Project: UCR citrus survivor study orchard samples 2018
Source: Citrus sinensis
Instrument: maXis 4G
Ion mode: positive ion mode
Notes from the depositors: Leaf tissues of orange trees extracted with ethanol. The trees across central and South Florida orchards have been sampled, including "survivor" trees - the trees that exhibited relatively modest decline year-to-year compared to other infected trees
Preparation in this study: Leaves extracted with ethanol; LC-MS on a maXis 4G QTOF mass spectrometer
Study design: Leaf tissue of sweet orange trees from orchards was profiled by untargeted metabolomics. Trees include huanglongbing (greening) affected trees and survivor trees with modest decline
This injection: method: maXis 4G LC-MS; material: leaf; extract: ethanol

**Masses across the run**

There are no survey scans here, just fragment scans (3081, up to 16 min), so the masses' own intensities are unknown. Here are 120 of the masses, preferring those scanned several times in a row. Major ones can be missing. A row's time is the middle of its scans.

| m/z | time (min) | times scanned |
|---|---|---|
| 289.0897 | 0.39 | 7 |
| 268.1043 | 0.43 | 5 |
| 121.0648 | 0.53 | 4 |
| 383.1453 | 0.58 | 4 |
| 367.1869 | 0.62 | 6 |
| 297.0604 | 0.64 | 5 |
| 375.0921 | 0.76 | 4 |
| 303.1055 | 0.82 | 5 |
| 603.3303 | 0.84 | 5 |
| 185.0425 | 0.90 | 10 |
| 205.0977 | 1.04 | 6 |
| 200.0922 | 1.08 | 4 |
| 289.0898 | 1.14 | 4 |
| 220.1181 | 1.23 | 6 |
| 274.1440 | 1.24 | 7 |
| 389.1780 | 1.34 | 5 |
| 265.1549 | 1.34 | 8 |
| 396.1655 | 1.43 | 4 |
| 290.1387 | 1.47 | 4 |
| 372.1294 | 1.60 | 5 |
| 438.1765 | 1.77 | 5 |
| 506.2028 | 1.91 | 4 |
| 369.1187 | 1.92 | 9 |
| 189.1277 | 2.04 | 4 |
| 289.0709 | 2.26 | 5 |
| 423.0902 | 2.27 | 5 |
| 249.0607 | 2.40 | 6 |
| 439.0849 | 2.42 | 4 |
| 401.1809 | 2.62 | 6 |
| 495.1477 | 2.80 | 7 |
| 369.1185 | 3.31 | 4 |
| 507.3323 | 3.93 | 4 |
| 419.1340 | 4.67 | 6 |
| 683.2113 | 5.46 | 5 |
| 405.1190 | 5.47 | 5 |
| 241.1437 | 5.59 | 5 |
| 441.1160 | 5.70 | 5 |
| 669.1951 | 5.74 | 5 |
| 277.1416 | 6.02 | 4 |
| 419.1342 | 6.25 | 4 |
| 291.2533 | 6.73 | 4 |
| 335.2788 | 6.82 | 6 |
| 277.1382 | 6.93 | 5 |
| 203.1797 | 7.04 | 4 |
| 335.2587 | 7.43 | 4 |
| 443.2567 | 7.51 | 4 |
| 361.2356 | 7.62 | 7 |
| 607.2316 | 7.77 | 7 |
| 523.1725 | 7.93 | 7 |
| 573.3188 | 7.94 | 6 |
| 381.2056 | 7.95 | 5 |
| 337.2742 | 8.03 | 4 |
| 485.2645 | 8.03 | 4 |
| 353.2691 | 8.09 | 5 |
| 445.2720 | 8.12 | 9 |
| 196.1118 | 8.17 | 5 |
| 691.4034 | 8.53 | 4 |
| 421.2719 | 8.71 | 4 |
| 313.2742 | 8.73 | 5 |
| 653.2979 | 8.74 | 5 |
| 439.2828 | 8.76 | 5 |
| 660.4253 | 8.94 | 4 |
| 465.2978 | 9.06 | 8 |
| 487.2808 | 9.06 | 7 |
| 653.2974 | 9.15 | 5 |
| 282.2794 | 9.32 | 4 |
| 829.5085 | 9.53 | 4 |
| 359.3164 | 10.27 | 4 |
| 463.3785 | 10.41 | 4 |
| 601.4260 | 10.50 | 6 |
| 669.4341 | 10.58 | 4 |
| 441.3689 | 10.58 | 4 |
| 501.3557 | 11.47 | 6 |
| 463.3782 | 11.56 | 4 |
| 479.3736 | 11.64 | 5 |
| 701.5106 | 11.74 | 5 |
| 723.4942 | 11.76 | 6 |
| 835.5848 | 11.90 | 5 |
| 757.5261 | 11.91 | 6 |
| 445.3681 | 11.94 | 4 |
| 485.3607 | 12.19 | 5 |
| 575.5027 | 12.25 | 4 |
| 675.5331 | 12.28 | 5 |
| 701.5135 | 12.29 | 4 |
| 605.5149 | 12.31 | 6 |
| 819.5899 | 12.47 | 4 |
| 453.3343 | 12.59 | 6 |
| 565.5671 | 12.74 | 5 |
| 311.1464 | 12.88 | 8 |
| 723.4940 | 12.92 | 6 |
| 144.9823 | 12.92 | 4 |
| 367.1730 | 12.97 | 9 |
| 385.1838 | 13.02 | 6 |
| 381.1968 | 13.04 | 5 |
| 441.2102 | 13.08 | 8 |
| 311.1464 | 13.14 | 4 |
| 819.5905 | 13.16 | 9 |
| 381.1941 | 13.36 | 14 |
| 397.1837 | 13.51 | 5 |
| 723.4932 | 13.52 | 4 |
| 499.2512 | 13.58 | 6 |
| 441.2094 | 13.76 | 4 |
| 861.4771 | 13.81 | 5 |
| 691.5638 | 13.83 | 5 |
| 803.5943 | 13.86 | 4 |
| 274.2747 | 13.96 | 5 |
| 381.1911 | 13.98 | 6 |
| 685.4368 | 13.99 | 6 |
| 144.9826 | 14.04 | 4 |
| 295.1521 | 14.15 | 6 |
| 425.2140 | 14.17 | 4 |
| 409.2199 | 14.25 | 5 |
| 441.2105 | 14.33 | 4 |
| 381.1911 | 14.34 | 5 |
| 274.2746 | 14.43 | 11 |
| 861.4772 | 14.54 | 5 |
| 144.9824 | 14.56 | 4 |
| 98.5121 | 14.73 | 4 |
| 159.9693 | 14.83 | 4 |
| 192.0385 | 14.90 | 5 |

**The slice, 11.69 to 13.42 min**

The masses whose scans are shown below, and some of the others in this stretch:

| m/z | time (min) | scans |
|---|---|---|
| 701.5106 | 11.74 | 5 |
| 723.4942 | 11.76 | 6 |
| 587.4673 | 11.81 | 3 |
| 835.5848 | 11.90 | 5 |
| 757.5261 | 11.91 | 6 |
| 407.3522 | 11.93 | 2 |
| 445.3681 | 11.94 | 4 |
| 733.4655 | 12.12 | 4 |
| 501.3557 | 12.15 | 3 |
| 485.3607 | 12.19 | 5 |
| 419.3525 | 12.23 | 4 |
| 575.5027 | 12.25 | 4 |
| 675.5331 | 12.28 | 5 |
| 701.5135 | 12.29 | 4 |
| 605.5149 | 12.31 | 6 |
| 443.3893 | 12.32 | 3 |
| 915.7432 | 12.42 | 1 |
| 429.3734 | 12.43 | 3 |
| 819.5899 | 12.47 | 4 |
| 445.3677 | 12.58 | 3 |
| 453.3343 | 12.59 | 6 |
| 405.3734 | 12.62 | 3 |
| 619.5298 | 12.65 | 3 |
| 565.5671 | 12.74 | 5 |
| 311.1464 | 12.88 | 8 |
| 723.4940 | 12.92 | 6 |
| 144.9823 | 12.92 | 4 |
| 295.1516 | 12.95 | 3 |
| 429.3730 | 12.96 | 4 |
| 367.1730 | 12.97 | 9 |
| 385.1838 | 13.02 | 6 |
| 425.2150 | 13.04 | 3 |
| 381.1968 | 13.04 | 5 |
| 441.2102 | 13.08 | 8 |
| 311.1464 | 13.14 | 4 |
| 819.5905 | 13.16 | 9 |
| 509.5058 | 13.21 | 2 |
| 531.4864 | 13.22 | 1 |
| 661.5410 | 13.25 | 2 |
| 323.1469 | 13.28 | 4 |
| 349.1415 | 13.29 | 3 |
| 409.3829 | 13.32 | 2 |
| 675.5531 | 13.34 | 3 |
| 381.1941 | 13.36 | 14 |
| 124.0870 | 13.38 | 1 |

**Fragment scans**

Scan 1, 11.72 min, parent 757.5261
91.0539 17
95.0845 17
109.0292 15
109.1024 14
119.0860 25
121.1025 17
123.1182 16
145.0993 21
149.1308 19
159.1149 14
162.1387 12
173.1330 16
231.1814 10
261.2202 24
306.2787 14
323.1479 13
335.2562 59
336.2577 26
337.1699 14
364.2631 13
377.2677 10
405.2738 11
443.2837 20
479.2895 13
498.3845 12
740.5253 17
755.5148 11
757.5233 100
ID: Best ion formula, uncertain: C45H73O9+. A better scan would help confirm this.

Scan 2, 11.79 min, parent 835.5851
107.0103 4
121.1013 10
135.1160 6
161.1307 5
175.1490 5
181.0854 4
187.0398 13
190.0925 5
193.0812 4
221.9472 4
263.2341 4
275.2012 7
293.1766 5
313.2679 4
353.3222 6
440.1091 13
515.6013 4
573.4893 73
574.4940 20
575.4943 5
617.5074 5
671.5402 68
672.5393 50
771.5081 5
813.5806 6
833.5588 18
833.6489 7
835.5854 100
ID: Small ions: 121.1013 C9H13+. No confident formula. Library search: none.

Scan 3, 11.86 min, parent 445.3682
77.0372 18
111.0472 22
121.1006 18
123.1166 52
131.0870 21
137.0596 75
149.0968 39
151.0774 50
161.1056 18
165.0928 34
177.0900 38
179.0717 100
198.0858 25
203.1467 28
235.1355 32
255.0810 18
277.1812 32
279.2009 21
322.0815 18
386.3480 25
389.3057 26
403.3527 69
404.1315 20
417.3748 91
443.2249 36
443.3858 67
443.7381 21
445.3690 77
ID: Best ion formula, uncertain: C29H49O3+. Some main peaks are unassigned, so the spectrum may be mixed.

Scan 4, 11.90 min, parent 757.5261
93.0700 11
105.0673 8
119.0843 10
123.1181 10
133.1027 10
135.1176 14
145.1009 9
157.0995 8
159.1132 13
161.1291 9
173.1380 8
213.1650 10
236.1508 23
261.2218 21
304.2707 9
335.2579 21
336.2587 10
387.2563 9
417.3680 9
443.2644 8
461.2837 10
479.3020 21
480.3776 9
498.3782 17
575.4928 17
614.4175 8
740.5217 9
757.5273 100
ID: Best ion formula, uncertain: C45H73O9+. A better scan would help confirm this.

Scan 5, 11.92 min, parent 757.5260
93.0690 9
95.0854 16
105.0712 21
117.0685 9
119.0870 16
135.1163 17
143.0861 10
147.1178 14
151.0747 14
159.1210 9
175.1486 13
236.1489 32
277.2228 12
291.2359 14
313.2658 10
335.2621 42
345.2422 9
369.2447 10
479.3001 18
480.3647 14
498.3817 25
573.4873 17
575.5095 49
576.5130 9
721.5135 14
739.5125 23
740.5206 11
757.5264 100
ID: Best ion formula, uncertain: C45H73O9+. A better scan would help confirm this.

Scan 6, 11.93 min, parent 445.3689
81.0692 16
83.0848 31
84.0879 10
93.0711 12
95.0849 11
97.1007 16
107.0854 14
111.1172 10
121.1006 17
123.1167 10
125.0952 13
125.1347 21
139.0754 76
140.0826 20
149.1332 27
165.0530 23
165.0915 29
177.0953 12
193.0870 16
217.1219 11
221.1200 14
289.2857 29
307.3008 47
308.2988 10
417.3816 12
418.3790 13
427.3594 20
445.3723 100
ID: Small ions: 165.0915 C10H13O2+, 139.0754 C8H11O2+, 123.1167 C9H15+, 121.1006 C9H13+, 111.1172 C8H15+, 107.0854 C8H11+, 97.1007 C7H13+. No confident formula. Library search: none.

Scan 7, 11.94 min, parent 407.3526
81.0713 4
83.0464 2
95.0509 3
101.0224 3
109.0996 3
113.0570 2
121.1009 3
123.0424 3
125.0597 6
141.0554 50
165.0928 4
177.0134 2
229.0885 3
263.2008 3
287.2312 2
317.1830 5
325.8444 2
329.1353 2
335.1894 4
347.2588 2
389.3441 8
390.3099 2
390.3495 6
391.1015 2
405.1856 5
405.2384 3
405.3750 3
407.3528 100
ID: Best ion formula, uncertain: C26H47O3+.
Peaks: 101.0224 C4H5O3+ | 121.1009 C9H13+ | 125.0597 C7H9O2+ | 141.0554 C7H9O3+ | 263.2008 C17H27O2+ | 390.3495 C26H46O2+• | 407.3528 C26H47O3+ precursor

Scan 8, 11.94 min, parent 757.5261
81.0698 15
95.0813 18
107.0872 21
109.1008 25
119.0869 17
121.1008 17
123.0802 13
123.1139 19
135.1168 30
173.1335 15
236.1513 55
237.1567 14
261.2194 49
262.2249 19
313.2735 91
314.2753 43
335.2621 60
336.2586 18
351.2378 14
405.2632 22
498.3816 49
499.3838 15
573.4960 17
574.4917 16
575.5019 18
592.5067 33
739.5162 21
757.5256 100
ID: Best ion formula, uncertain: C45H73O9+. A better scan would help confirm this.

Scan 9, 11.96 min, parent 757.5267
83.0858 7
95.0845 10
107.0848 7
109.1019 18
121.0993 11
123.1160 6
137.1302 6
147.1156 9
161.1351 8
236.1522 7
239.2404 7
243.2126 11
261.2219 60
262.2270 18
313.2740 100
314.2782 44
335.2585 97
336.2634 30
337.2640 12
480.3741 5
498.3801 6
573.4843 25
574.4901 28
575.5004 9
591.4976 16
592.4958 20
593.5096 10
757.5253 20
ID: Best ion formula, uncertain: C45H73O9+. A better scan would help confirm this.
Peaks: 83.0858 C6H11+ | 95.0845 C7H11+ | 107.0848 C8H11+ | 109.1019 C8H13+ | 123.1160 C9H15+ | 261.2219 C18H29O+ | 313.2740 C19H37O3+ | 335.2585 C21H35O3+ | 591.4976 C37H67O5+ | 593.5096 C44H65+ | 757.5253 C45H73O9+ precursor

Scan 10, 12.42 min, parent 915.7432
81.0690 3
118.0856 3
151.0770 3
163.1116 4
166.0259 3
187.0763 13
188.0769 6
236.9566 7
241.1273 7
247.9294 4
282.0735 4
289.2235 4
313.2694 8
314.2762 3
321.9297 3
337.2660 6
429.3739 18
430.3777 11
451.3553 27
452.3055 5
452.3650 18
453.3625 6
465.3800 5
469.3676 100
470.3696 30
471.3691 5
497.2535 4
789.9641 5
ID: Composition C58H100NaO6+; not identified further. This ion alone may not settle the call.
Peaks: 163.1116 C11H15O+ | 429.3739 C29H49O2+ | 452.3650 C31H48O2+• | 469.3676 C31H49O3+

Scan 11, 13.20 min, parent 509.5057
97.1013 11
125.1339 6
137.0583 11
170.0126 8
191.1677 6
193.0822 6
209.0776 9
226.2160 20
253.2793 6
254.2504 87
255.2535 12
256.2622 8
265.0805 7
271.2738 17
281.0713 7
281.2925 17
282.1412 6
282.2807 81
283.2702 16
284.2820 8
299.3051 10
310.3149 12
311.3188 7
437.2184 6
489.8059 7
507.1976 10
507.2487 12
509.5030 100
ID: Composition C32H65N2O2+; not identified further. A better scan would help confirm this.

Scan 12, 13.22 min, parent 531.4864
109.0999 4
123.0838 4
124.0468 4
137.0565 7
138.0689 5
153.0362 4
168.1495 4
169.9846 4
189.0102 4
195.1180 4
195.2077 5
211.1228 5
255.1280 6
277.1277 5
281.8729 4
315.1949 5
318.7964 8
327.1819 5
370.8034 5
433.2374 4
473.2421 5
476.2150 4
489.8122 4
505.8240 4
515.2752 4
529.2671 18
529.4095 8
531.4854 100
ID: Best ion formula, uncertain: C32H64N2NaO2+. This ion alone may not settle the call.

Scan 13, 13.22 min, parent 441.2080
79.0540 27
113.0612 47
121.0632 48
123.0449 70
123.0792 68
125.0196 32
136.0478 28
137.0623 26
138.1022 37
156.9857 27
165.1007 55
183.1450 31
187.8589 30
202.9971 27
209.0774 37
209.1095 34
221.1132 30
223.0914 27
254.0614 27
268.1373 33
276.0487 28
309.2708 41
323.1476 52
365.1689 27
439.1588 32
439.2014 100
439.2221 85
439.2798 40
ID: Small ions: 138.1022 C7H12N3+, 79.0540 C6H7+. No confident formula. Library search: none.

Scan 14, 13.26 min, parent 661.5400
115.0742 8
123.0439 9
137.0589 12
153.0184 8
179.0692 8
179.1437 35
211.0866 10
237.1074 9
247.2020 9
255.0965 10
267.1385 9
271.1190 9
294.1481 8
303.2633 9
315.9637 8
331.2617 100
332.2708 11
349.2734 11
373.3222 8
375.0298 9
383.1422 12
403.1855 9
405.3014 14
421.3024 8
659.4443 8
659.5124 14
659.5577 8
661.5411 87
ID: Best ion formula, uncertain: C41H73O6+.

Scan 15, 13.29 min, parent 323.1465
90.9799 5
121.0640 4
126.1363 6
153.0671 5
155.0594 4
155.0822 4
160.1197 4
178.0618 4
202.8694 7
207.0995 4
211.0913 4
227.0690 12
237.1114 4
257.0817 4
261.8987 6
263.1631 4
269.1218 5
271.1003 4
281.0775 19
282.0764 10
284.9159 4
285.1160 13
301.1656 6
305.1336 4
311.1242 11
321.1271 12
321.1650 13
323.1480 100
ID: Best ion formula, uncertain: C15H24NaO6+.

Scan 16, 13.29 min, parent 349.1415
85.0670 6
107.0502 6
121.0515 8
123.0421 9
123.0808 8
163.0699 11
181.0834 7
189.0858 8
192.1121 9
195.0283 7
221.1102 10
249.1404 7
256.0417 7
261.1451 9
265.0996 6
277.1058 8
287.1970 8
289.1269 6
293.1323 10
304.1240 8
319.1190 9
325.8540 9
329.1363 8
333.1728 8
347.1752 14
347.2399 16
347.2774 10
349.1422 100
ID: Best ion formula, uncertain: C20H22NaO4+. A better scan would help confirm this.

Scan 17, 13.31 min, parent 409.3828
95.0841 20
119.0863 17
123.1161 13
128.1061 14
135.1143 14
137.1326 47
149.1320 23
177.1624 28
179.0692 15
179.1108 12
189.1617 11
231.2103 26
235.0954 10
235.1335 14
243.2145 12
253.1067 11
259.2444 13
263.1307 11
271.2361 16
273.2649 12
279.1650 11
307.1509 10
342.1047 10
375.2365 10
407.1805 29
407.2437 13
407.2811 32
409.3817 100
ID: Best ion formula, uncertain: C30H49+.

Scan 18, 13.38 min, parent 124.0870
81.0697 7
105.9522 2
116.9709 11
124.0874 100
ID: C6H10N3+; most likely C6H9N3 as [M+H]+. No structure assigned.

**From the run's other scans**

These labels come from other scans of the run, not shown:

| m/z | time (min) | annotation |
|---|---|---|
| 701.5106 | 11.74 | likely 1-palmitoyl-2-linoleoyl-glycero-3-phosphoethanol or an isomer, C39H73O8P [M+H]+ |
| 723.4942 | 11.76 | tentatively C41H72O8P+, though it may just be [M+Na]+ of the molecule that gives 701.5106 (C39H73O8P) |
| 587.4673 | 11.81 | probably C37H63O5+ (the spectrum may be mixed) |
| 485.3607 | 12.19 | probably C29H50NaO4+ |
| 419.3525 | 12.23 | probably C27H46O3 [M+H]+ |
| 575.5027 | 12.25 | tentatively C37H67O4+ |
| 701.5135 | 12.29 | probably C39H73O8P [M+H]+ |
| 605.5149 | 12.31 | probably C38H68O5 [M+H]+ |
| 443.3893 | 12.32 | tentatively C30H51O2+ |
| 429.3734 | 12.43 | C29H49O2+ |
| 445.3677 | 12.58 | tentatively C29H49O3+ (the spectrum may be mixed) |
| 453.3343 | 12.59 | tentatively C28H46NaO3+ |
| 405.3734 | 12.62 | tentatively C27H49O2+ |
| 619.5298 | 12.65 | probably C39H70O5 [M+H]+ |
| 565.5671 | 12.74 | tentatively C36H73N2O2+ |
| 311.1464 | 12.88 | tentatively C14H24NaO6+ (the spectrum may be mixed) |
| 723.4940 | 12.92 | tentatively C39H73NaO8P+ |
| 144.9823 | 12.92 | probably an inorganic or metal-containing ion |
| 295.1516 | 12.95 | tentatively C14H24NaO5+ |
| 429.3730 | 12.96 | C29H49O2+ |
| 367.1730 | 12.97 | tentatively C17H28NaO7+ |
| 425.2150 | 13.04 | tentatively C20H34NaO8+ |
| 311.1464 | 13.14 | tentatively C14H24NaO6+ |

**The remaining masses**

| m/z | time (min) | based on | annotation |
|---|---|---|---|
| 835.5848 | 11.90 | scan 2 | not assigned |
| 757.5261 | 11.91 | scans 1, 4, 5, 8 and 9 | tentatively C45H73O9+ |
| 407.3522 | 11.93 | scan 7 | tentatively C26H47O3+ |
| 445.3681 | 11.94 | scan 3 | tentatively C29H49O3+ (the spectrum may be mixed) |
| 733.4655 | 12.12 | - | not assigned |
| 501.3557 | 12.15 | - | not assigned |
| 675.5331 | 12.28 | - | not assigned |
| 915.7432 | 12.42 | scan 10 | probably C58H100NaO6+ |
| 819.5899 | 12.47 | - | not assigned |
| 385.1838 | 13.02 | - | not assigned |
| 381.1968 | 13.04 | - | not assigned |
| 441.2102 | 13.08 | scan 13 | not assigned |
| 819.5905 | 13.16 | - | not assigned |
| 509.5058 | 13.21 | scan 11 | probably C32H65N2O2+ |
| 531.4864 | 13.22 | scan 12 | tentatively C32H64N2NaO2+ |
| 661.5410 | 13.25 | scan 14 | tentatively C41H73O6+ |
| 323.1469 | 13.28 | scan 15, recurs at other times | tentatively C15H24NaO6+ (perhaps background, or a peak's tail) |
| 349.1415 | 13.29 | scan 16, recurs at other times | tentatively C20H22NaO4+ (perhaps background, or a peak's tail) |
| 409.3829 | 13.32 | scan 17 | tentatively C30H49+ |
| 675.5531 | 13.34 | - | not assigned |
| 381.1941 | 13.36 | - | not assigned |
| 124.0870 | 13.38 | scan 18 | probably C6H9N3 [M+H]+ |